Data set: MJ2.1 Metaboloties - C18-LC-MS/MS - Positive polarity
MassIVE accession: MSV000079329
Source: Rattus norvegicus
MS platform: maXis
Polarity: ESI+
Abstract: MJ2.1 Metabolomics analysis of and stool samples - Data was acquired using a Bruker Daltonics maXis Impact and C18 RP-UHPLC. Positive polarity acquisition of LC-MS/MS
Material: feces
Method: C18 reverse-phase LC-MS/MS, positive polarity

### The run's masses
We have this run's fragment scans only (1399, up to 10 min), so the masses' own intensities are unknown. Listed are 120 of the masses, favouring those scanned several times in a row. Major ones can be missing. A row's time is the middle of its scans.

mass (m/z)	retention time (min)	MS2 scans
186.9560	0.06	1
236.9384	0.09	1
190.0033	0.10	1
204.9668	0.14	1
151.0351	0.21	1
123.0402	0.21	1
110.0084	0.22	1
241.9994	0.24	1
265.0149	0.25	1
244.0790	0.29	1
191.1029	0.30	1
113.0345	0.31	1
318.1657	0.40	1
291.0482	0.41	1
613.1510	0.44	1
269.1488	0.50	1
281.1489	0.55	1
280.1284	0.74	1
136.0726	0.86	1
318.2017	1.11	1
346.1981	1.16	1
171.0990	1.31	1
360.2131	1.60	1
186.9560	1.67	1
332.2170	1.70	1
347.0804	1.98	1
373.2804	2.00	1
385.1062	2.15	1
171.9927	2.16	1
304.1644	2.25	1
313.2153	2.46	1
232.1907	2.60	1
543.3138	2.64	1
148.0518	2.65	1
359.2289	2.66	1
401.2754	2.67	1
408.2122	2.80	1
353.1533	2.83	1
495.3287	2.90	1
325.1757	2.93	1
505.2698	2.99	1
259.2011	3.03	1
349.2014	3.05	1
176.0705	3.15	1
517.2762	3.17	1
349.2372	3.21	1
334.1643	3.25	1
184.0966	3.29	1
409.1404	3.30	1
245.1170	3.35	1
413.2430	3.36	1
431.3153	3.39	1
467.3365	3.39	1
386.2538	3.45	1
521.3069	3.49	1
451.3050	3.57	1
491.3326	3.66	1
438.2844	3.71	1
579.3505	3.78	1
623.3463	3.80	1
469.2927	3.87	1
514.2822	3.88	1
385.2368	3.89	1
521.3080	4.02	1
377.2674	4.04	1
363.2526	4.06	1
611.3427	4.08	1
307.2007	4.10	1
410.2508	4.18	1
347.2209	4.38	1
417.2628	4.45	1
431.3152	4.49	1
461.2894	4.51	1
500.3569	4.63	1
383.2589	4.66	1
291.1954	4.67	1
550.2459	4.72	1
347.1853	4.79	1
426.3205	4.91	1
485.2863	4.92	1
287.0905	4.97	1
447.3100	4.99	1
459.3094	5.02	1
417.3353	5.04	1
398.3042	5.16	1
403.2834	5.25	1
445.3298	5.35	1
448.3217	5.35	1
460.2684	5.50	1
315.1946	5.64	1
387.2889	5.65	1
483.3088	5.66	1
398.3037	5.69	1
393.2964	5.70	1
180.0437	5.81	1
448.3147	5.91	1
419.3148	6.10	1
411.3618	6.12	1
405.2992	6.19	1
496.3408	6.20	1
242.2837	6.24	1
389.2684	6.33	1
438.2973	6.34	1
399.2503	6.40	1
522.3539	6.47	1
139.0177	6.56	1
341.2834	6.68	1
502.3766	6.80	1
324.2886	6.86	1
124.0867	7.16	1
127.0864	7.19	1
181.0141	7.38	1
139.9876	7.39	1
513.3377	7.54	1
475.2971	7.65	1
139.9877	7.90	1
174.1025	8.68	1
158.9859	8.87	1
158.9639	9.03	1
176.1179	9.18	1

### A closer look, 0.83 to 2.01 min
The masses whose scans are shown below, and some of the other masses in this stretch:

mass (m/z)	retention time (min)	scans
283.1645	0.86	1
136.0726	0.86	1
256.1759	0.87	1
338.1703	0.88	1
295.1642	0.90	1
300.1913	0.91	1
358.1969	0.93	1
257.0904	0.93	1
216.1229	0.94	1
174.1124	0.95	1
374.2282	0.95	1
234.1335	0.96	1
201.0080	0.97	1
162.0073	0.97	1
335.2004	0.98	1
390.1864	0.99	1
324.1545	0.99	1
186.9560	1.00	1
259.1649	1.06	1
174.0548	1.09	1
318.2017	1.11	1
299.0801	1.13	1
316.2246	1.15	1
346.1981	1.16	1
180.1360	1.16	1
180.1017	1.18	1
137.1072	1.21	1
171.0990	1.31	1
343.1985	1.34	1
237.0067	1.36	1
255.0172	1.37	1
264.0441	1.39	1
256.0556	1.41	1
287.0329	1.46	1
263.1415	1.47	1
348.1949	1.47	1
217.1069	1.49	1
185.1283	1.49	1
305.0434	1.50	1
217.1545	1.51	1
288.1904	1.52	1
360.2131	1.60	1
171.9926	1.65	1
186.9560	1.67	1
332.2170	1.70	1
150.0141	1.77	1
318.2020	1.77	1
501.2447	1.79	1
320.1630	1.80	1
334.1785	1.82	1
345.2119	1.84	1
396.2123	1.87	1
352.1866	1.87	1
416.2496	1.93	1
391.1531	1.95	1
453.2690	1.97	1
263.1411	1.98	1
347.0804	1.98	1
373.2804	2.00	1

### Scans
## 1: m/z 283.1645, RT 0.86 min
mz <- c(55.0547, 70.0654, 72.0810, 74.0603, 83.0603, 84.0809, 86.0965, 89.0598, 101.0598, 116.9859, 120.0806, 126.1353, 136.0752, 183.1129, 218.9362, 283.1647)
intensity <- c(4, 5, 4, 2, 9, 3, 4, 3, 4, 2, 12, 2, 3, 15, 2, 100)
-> Best ion formula, uncertain: C14H23N2O4+. This scan alone may not settle the call. (p = 0.70).
Assigned peaks: 55.0547: C4H7+ | 70.0654: C4H8N+ | 72.0810: C4H10N+ | 74.0603: C3H8NO+ | 83.0603: C4H7N2+ | 84.0809: C5H10N+ | 86.0965: C5H12N+ | 101.0598: C5H9O2+ | 120.0806: C8H10N+ | 136.0752: C8H10NO+ | 183.1129: C9H15N2O2+ | 283.1647: C14H23N2O4+ (precursor)

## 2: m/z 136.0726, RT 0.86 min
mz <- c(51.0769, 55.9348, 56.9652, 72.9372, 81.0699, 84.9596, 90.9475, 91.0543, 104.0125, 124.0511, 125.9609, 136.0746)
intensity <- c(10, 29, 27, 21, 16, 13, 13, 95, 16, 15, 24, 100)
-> Likely inorganic or metal-containing ion. This scan alone may not settle the call. (p = 0.77)

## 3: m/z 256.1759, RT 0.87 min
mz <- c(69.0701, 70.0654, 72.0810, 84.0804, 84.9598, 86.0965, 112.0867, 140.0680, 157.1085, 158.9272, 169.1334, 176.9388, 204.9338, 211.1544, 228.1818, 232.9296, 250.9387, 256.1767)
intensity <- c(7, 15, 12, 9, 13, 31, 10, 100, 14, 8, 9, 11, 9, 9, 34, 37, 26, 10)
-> Best ion formula, uncertain: C10H26NO6+. This spectrum alone may not be enough to confirm it. Much of the strong signal is not assigned to this ion.

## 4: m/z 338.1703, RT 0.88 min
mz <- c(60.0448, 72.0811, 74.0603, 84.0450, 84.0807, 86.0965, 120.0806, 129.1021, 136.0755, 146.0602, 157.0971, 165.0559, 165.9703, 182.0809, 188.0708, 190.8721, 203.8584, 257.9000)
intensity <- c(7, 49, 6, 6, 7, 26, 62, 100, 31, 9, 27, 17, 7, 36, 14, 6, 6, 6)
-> C16H24N3O5+; most likely C16H23N3O5 as [M+H]+. No structure assigned. (p = 0.97).
Assigned peaks: 60.0448: C2H6NO+ | 72.0811: C4H10N+ | 74.0603: C3H8NO+ | 84.0450: C4H6NO+ | 84.0807: C5H10N+ | 86.0965: C5H12N+ | 120.0806: C8H10N+ | 129.1021: C6H13N2O+ | 136.0755: C8H10NO+ | 146.0602: C9H8NO+ | 157.0971: C7H13N2O2+ | 182.0809: C9H12NO3+ | 188.0708: C11H10NO2+
Ranked candidates for C16H23N3O5 [M+H]+: Gly-Val-Tyr, CC(C)C(NC(=O)CN)C(=O)NC(Cc1ccc(O)cc1)C(=O)O (19%) | Val-Gly-Tyr, CC(C)C(N)C(=O)NCC(=O)NC(Cc1ccc(O)cc1)C(=O)O (4%) | none of these (77%)

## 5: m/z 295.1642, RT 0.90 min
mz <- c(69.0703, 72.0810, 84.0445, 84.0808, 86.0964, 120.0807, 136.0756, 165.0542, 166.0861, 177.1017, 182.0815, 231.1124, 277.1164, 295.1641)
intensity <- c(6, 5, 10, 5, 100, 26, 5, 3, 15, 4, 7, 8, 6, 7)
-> [M+H]+ of C15H22N2O4; a weak lead is H-Leu-Tyr-OH, CC(C)CC(N)C(=O)NC(Cc1ccc(O)cc1)C(=O)O or something close to it. (p = 0.55).
Assigned peaks: 69.0703: C5H9+ | 72.0810: C4H10N+ | 84.0445: C4H6NO+ | 84.0808: C5H10N+ | 86.0964: C5H12N+ | 120.0807: C8H10N+ | 136.0756: C8H10NO+ | 166.0861: C9H12NO2+ | 182.0815: C9H12NO3+ | 231.1124: C13H15N2O2+ | 295.1641: C15H23N2O4+ (precursor)

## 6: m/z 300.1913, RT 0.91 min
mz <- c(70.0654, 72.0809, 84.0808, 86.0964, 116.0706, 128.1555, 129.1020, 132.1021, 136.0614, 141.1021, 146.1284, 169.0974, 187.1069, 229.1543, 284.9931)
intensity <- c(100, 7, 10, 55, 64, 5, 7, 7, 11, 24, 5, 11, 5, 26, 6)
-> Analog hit: diprotin A | CCC(C)C(N)C(=O)N1CCCC1C(=O)NC(C(=O)O)C(C)CC | [M+H]+ | delta -42.0470 | -C3H6. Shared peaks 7, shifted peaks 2. Formula C14H25N3O4, [M+H]+. The scaffold is a hypothesis.
Assigned peaks: 70.0654: C4H8N+ | 72.0809: C4H10N+ | 84.0808: C5H10N+ | 86.0964: C5H12N+ | 116.0706: C5H10NO2+ | 129.1020: C6H13N2O+ | 132.1021: C6H14NO2+ | 141.1021: C7H13N2O+ | 169.0974: C8H13N2O2+ | 187.1069: C8H15N2O3+ | 229.1543: C11H21N2O3+ (C3H5NO lost)

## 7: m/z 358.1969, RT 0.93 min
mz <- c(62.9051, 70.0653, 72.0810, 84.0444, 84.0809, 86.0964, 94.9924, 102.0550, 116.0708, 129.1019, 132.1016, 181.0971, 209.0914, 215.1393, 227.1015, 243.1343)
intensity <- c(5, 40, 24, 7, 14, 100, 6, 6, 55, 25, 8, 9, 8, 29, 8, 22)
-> C16H28N3O6+; most likely C16H27N3O6 as [M+H]+. No structure assigned. (p = 0.94). Class: Carboxylic acids and derivatives.
Assigned peaks: 70.0653: C4H8N+ | 72.0810: C4H10N+ | 84.0444: C4H6NO+ | 84.0809: C5H10N+ | 86.0964: C5H12N+ | 102.0550: C4H8NO2+ | 116.0708: C5H10NO2+ | 129.1019: C6H13N2O+ | 132.1016: C6H14NO2+ | 181.0971: C9H13N2O2+ | 209.0914: C10H13N2O3+ | 215.1393: C10H19N2O3+ | 227.1015: C10H15N2O4+ | 243.1343: C11H19N2O4+
Ranked candidates for C16H27N3O6 [M+H]+: Pro-Glu-Ile, CCC(C)C(NC(=O)C(CCC(=O)O)NC(=O)C1CCCN1)C(=O)O (12%) | Glu-Ile-Pro, CCC(C)C(NC(=O)C(N)CCC(=O)O)C(=O)N1CCCC1C(=O)O (3%) | none of these (85%)

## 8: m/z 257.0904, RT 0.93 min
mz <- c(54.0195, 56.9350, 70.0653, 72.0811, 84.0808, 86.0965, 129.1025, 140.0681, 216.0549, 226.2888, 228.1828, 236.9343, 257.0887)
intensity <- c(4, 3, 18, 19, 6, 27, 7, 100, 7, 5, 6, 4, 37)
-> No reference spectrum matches. No confident formula. Small ions: 129.1025 C6H13N2O+, 86.0965 C5H12N+, 84.0808 C5H10N+, 72.0811 C4H10N+, 70.0653 C4H8N+.

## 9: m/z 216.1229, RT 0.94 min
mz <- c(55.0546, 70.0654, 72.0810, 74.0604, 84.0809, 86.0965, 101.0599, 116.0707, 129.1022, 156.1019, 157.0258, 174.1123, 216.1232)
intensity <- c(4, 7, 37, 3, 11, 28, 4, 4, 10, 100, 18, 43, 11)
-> C10H18NO4+; most likely C10H17NO4 as [M+H]+. No structure assigned. (p = 0.82).
Assigned peaks: 55.0546: C4H7+ | 70.0654: C4H8N+ | 72.0810: C4H10N+ | 84.0809: C5H10N+ | 86.0965: C5H12N+ | 101.0599: C5H9O2+ | 156.1019: C8H14NO2+ (C2H4O2 lost) | 174.1123: C8H16NO3+ (C2H2O lost) | 216.1232: C10H18NO4+ (precursor)

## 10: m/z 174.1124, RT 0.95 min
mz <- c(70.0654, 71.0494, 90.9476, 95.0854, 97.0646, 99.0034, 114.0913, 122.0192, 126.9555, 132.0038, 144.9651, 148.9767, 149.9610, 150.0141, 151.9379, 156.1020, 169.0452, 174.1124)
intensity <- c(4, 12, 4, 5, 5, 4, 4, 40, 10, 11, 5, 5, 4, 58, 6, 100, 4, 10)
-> C8H16NO3+; most likely C8H15NO3 as [M+H]+. No structure assigned.

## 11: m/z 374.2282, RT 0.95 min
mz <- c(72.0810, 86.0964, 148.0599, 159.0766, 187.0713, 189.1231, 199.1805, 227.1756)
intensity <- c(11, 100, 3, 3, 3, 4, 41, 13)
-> [M+H]+ of C17H31N3O6; a weak lead is Ile-Ile-Glu, CCC(C)C(N)C(=O)NC(C(=O)NC(CCC(=O)O)C(=O)O)C(C)CC or something close to it. (p = 0.51).
Assigned peaks: 72.0810: C4H10N+ | 86.0964: C5H12N+ | 189.1231: C8H17N2O3+ | 199.1805: C11H23N2O+ | 227.1756: C12H23N2O2+
Ranked candidates for C17H31N3O6 [M+H]+: Ile-Ile-Glu, CCC(C)C(N)C(=O)NC(C(=O)NC(CCC(=O)O)C(=O)O)C(C)CC (16%) | Leu-Leu-Glu, CC(C)CC(N)C(=O)NC(CC(C)C)C(=O)NC(CCC(=O)O)C(=O)O (10%) | Ile-Leu-Glu, CCC(C)C(N)C(=O)NC(CC(C)C)C(=O)NC(CCC(=O)O)C(=O)O (7%) | Leu-Ile-Glu, CCC(C)C(NC(=O)C(N)CC(C)C)C(=O)NC(CCC(=O)O)C(=O)O (5%) | none of these (62%)

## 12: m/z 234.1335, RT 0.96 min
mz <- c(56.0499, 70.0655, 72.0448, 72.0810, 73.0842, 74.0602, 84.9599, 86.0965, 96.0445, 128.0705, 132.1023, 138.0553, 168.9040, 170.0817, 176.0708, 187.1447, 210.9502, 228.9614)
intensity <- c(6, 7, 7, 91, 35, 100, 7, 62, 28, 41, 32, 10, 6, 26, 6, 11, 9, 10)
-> C10H20NO5+; most likely C10H19NO5 as [M+H]+. No structure assigned. (p = 0.95). Class: Carboxylic acids and derivatives.
Assigned peaks: 56.0499: C3H6N+ | 70.0655: C4H8N+ | 72.0448: C3H6NO+ | 72.0810: C4H10N+ | 74.0602: C3H8NO+ | 86.0965: C5H12N+ | 96.0445: C5H6NO+ | 128.0705: C6H10NO2+ | 132.1023: C6H14NO2+ | 138.0553: C7H8NO2+ | 170.0817: C8H12NO3+

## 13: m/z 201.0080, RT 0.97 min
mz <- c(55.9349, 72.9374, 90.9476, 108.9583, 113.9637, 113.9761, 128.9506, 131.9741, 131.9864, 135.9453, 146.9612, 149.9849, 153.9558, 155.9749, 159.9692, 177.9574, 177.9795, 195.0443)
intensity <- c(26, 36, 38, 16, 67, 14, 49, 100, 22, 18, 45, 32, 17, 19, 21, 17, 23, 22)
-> Likely inorganic or metal-containing ion. (p = 0.80)

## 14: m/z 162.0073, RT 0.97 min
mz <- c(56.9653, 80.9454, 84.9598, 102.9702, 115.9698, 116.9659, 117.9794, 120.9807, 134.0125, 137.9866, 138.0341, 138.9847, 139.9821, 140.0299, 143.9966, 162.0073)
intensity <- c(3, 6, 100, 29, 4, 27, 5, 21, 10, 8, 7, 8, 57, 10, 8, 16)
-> Likely inorganic or metal-containing ion. (p = 0.80)

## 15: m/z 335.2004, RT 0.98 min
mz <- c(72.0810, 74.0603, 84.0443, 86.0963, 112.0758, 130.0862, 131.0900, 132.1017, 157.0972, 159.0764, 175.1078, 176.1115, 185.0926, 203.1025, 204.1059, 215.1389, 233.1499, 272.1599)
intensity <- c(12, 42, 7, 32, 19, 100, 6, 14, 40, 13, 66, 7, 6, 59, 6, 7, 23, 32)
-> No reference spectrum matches. Candidate ion formulas, none certain: C15H31N2O4S+ 0.08. Small ions: 159.0764 C6H11N2O3+, 157.0972 C7H13N2O2+, 130.0862 C6H12NO2+, 112.0758 C6H10NO+, 86.0963 C5H12N+, 84.0443 C4H6NO+, 74.0603 C3H8NO+, 72.0810 C4H10N+.

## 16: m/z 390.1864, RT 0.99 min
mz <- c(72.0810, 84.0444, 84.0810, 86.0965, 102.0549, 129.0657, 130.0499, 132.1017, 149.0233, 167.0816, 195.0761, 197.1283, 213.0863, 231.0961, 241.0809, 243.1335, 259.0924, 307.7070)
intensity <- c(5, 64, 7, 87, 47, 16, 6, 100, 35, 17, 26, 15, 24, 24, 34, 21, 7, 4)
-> [M+H]+ of C16H27N3O8; a weak lead is Glu-Glu-Leu, CC(C)CC(NC(=O)C(CCC(=O)O)NC(=O)C(N)CCC(=O)O)C(=O)O or something close to it. (p = 0.52). Class: Polypeptides.
Assigned peaks: 72.0810: C4H10N+ | 84.0444: C4H6NO+ | 84.0810: C5H10N+ | 86.0965: C5H12N+ | 102.0549: C4H8NO2+ | 129.0657: C5H9N2O2+ | 130.0499: C5H8NO3+ | 132.1017: C6H14NO2+ | 149.0233: C8H5O3+ | 167.0816: C8H11N2O2+ | 195.0761: C9H11N2O3+ | 197.1283: C10H17N2O2+ | 213.0863: C9H13N2O4+ | 241.0809: C10H13N2O5+ | 243.1335: C11H19N2O4+ | 259.0924: C10H15N2O6+
Ranked candidates for C16H27N3O8 [M+H]+: Glu-Glu-Leu, CC(C)CC(NC(=O)C(CCC(=O)O)NC(=O)C(N)CCC(=O)O)C(=O)O (34%) | Glu-Glu-Ile, CCC(C)C(NC(=O)C(CCC(=O)O)NC(=O)C(N)CCC(=O)O)C(=O)O (10%) | none of these (56%)

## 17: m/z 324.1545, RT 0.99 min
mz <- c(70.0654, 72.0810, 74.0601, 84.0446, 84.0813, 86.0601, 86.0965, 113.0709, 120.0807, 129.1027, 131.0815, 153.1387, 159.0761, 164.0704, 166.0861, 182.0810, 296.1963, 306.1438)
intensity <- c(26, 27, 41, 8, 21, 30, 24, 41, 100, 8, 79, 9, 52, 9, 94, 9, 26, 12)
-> [M+H]+ of C15H21N3O5; a weak lead is Gly-Thr-Phe, CC(O)C(NC(=O)CN)C(=O)NC(Cc1ccccc1)C(=O)O or something close to it. (p = 0.61).
Assigned peaks: 70.0654: C4H8N+ | 72.0810: C4H10N+ | 74.0601: C3H8NO+ | 84.0446: C4H6NO+ | 84.0813: C5H10N+ | 86.0601: C4H8NO+ | 86.0965: C5H12N+ | 113.0709: C5H9N2O+ | 120.0807: C8H10N+ | 129.1027: C6H13N2O+ | 131.0815: C5H11N2O2+ | 153.1387: C9H17N2+ | 159.0761: C6H11N2O3+ | 164.0704: C9H10NO2+ | 166.0861: C9H12NO2+ | 182.0810: C9H12NO3+ | 306.1438: C15H20N3O4+ (H2O lost)

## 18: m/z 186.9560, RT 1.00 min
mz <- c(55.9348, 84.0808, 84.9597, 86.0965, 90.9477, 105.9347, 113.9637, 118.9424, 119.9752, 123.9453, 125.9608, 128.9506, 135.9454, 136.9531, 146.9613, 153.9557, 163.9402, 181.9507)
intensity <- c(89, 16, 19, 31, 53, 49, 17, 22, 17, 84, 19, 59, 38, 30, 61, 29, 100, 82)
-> Likely inorganic or metal-containing ion. (p = 0.80)

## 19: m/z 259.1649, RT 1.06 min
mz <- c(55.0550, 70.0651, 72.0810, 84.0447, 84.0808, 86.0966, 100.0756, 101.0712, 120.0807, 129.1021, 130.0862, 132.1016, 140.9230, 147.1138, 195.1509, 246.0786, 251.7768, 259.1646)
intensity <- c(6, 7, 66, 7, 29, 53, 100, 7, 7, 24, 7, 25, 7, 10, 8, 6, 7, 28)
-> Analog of Thr-Ile (CCC(C)C(NC(=O)C(N)C(C)O)C(=O)O); mass difference +26.0157, +C2H2. (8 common, 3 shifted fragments) That gives C12H22N2O4 ([M+H]+). The link is tentative.
Assigned peaks: 55.0550: C4H7+ | 70.0651: C4H8N+ | 72.0810: C4H10N+ | 84.0447: C4H6NO+ | 84.0808: C5H10N+ | 86.0966: C5H12N+ | 100.0756: C5H10NO+ | 101.0712: C4H9N2O+ | 120.0807: C8H10N+ | 129.1021: C6H13N2O+ | 130.0862: C6H12NO2+ | 132.1016: C6H14NO2+ | 259.1646: C12H23N2O4+ (precursor)

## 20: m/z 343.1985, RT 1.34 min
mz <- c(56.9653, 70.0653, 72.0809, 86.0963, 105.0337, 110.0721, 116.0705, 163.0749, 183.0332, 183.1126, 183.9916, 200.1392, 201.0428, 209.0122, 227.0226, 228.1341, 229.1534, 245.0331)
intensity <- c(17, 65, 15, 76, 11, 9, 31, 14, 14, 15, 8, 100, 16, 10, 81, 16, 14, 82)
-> C15H27N4O5+; most likely C15H26N4O5 as [M+H]+. No structure assigned. (p = 0.86). Class: Carboxylic acids and derivatives. This scan alone may not settle the call.
Assigned peaks: 70.0653: C4H8N+ | 72.0809: C4H10N+ | 86.0963: C5H12N+ | 105.0337: C7H5O+ | 110.0721: C5H8N3+ | 116.0705: C5H10NO2+ | 163.0749: C10H11O2+ | 183.1126: C9H15N2O2+ | 200.1392: C9H18N3O2+ | 228.1341: C10H18N3O3+
Ranked candidates for C15H26N4O5 [M+H]+: Asn-Ile-Pro, CCC(C)C(NC(=O)C(N)CC(N)=O)C(=O)N1CCCC1C(=O)O (10%) | Asn-Leu-Pro, CC(C)CC(NC(=O)C(N)CC(N)=O)C(=O)N1CCCC1C(=O)O (5%) | none of these (85%)

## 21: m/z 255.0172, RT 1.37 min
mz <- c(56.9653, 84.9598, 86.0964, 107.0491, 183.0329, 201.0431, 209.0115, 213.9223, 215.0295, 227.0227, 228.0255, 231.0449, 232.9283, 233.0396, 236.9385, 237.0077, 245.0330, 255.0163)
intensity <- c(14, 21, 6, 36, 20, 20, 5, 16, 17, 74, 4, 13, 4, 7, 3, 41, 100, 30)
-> Probably not a sample metabolite as such: calcium adduct ion, CaC6H14NO5Cl+. (p = 0.63)

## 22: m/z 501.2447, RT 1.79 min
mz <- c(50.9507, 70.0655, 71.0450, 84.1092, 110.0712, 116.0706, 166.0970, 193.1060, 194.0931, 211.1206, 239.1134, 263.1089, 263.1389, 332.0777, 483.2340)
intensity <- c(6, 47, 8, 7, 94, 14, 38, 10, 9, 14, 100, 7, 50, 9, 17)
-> C24H33N6O6+; most likely C24H32N6O6 as [M+H]+. No structure assigned. (p = 0.97).
Assigned peaks: 70.0655: C4H8N+ | 110.0712: C5H8N3+ | 116.0706: C5H10NO2+ | 166.0970: C8H12N3O+ | 194.0931: C9H12N3O2+ | 211.1206: C11H17NO3+• | 239.1134: C10H15N4O3+ | 263.1089: C7H15N6O5+ | 263.1389: C14H19N2O3+ | 483.2340: C24H31N6O5+ (H2O lost)
Ranked candidates for C24H32N6O6 [M+H]+: CC(O)C(N)C(=O)NC(Cc1cnc[nH]1)C(=O)N1CCCC1C(=O)NC(Cc1ccccc1)C(=O)O (in silico) (11%) | CC(O)C(NC(=O)C(N)Cc1cnc[nH]1)C(=O)N1CCCC1C(=O)NC(Cc1ccccc1)C(=O)O (in silico) (8%) | none of these (81%)

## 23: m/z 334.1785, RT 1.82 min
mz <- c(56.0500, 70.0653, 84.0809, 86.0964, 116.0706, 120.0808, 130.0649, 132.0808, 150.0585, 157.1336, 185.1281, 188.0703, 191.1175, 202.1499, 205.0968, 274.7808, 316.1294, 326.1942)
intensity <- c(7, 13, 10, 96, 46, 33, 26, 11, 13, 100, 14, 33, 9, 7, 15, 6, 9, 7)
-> C14H28N3O4S+; most likely C14H27N3O4S as [M+H]+. No structure assigned. (p = 0.95).
Assigned peaks: 56.0500: C3H6N+ | 70.0653: C4H8N+ | 84.0809: C5H10N+ | 86.0964: C5H12N+ | 116.0706: C5H10NO2+ | 120.0808: C8H10N+ | 130.0649: C9H8N+ | 132.0808: C9H10N+ | 150.0585: C5H12NO2S+ | 157.1336: C8H17N2O+ | 185.1281: C9H17N2O2+ | 191.1175: C11H15N2O+ | 205.0968: C11H13N2O2+

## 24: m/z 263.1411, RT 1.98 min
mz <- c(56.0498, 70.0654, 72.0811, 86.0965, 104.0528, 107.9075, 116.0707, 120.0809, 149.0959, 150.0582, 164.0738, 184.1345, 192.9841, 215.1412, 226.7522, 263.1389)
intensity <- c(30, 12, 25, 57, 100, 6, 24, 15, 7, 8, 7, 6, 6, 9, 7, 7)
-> Formula C11H22N2O3S, ion [M+H]+. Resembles Met-Leu (CSCCC(N)C(=O)NC(CC(C)C)C(=O)O) but not peak for peak; possibly an isomer.
Assigned peaks: 56.0498: C3H6N+ | 70.0654: C4H8N+ | 86.0965: C5H12N+ | 104.0528: C4H10NS+ | 116.0707: C5H10NO2+ | 120.0809: C8H10N+

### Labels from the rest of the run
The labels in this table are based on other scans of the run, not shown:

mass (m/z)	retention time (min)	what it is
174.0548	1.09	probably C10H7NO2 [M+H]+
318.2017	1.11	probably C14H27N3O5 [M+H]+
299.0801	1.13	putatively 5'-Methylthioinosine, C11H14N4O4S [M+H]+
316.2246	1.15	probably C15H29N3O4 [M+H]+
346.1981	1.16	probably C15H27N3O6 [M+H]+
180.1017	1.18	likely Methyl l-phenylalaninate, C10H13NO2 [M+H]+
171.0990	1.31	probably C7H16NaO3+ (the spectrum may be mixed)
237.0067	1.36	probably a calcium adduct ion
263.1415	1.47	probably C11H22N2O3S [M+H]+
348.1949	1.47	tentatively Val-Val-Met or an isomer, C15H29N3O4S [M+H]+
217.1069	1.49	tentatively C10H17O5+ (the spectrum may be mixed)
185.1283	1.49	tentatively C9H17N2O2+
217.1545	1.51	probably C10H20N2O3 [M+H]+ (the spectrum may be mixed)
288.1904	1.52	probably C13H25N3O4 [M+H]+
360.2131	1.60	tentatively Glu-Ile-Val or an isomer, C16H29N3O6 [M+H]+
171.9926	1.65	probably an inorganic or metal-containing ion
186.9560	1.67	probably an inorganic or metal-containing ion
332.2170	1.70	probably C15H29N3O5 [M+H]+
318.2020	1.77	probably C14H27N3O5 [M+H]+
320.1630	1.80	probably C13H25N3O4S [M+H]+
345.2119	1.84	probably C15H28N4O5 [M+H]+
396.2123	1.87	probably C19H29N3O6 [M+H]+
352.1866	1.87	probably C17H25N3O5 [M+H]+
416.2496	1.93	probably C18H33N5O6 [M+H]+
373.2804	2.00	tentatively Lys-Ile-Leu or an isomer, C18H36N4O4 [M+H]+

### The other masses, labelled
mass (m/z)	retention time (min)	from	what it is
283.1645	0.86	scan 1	tentatively C14H23N2O4+
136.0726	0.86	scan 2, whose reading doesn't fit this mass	unknown
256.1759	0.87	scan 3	tentatively C10H26NO6+ (the spectrum may be mixed)
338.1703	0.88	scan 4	probably C16H23N3O5 [M+H]+
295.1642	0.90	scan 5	tentatively H-Leu-Tyr-OH or an isomer, C15H22N2O4 [M+H]+
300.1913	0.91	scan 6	probably C14H25N3O4 [M+H]+
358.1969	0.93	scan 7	probably C16H27N3O6 [M+H]+
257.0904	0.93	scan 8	unknown
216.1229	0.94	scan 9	probably C10H17NO4 [M+H]+
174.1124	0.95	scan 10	probably C8H15NO3 [M+H]+
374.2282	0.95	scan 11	tentatively Ile-Ile-Glu or an isomer, C17H31N3O6 [M+H]+
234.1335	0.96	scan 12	probably C10H19NO5 [M+H]+
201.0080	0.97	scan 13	probably an inorganic or metal-containing ion
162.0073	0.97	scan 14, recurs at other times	probably an inorganic or metal-containing ion (perhaps background, or a peak's tail)
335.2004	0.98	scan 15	unknown
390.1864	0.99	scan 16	tentatively Glu-Glu-Leu or an isomer, C16H27N3O8 [M+H]+
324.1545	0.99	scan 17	tentatively Gly-Thr-Phe or an isomer, C15H21N3O5 [M+H]+
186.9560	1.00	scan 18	probably an inorganic or metal-containing ion
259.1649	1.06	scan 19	probably C12H22N2O4 [M+H]+
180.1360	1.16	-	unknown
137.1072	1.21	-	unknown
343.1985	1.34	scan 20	probably C15H26N4O5 [M+H]+
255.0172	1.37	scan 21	probably a calcium adduct ion
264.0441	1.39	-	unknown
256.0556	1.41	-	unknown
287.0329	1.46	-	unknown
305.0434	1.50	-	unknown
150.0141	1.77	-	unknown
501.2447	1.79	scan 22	probably C24H32N6O6 [M+H]+
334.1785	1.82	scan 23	probably C14H27N3O4S [M+H]+
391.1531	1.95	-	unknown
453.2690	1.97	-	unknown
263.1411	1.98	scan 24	tentatively Met-Leu or an isomer, C11H22N2O3S [M+H]+
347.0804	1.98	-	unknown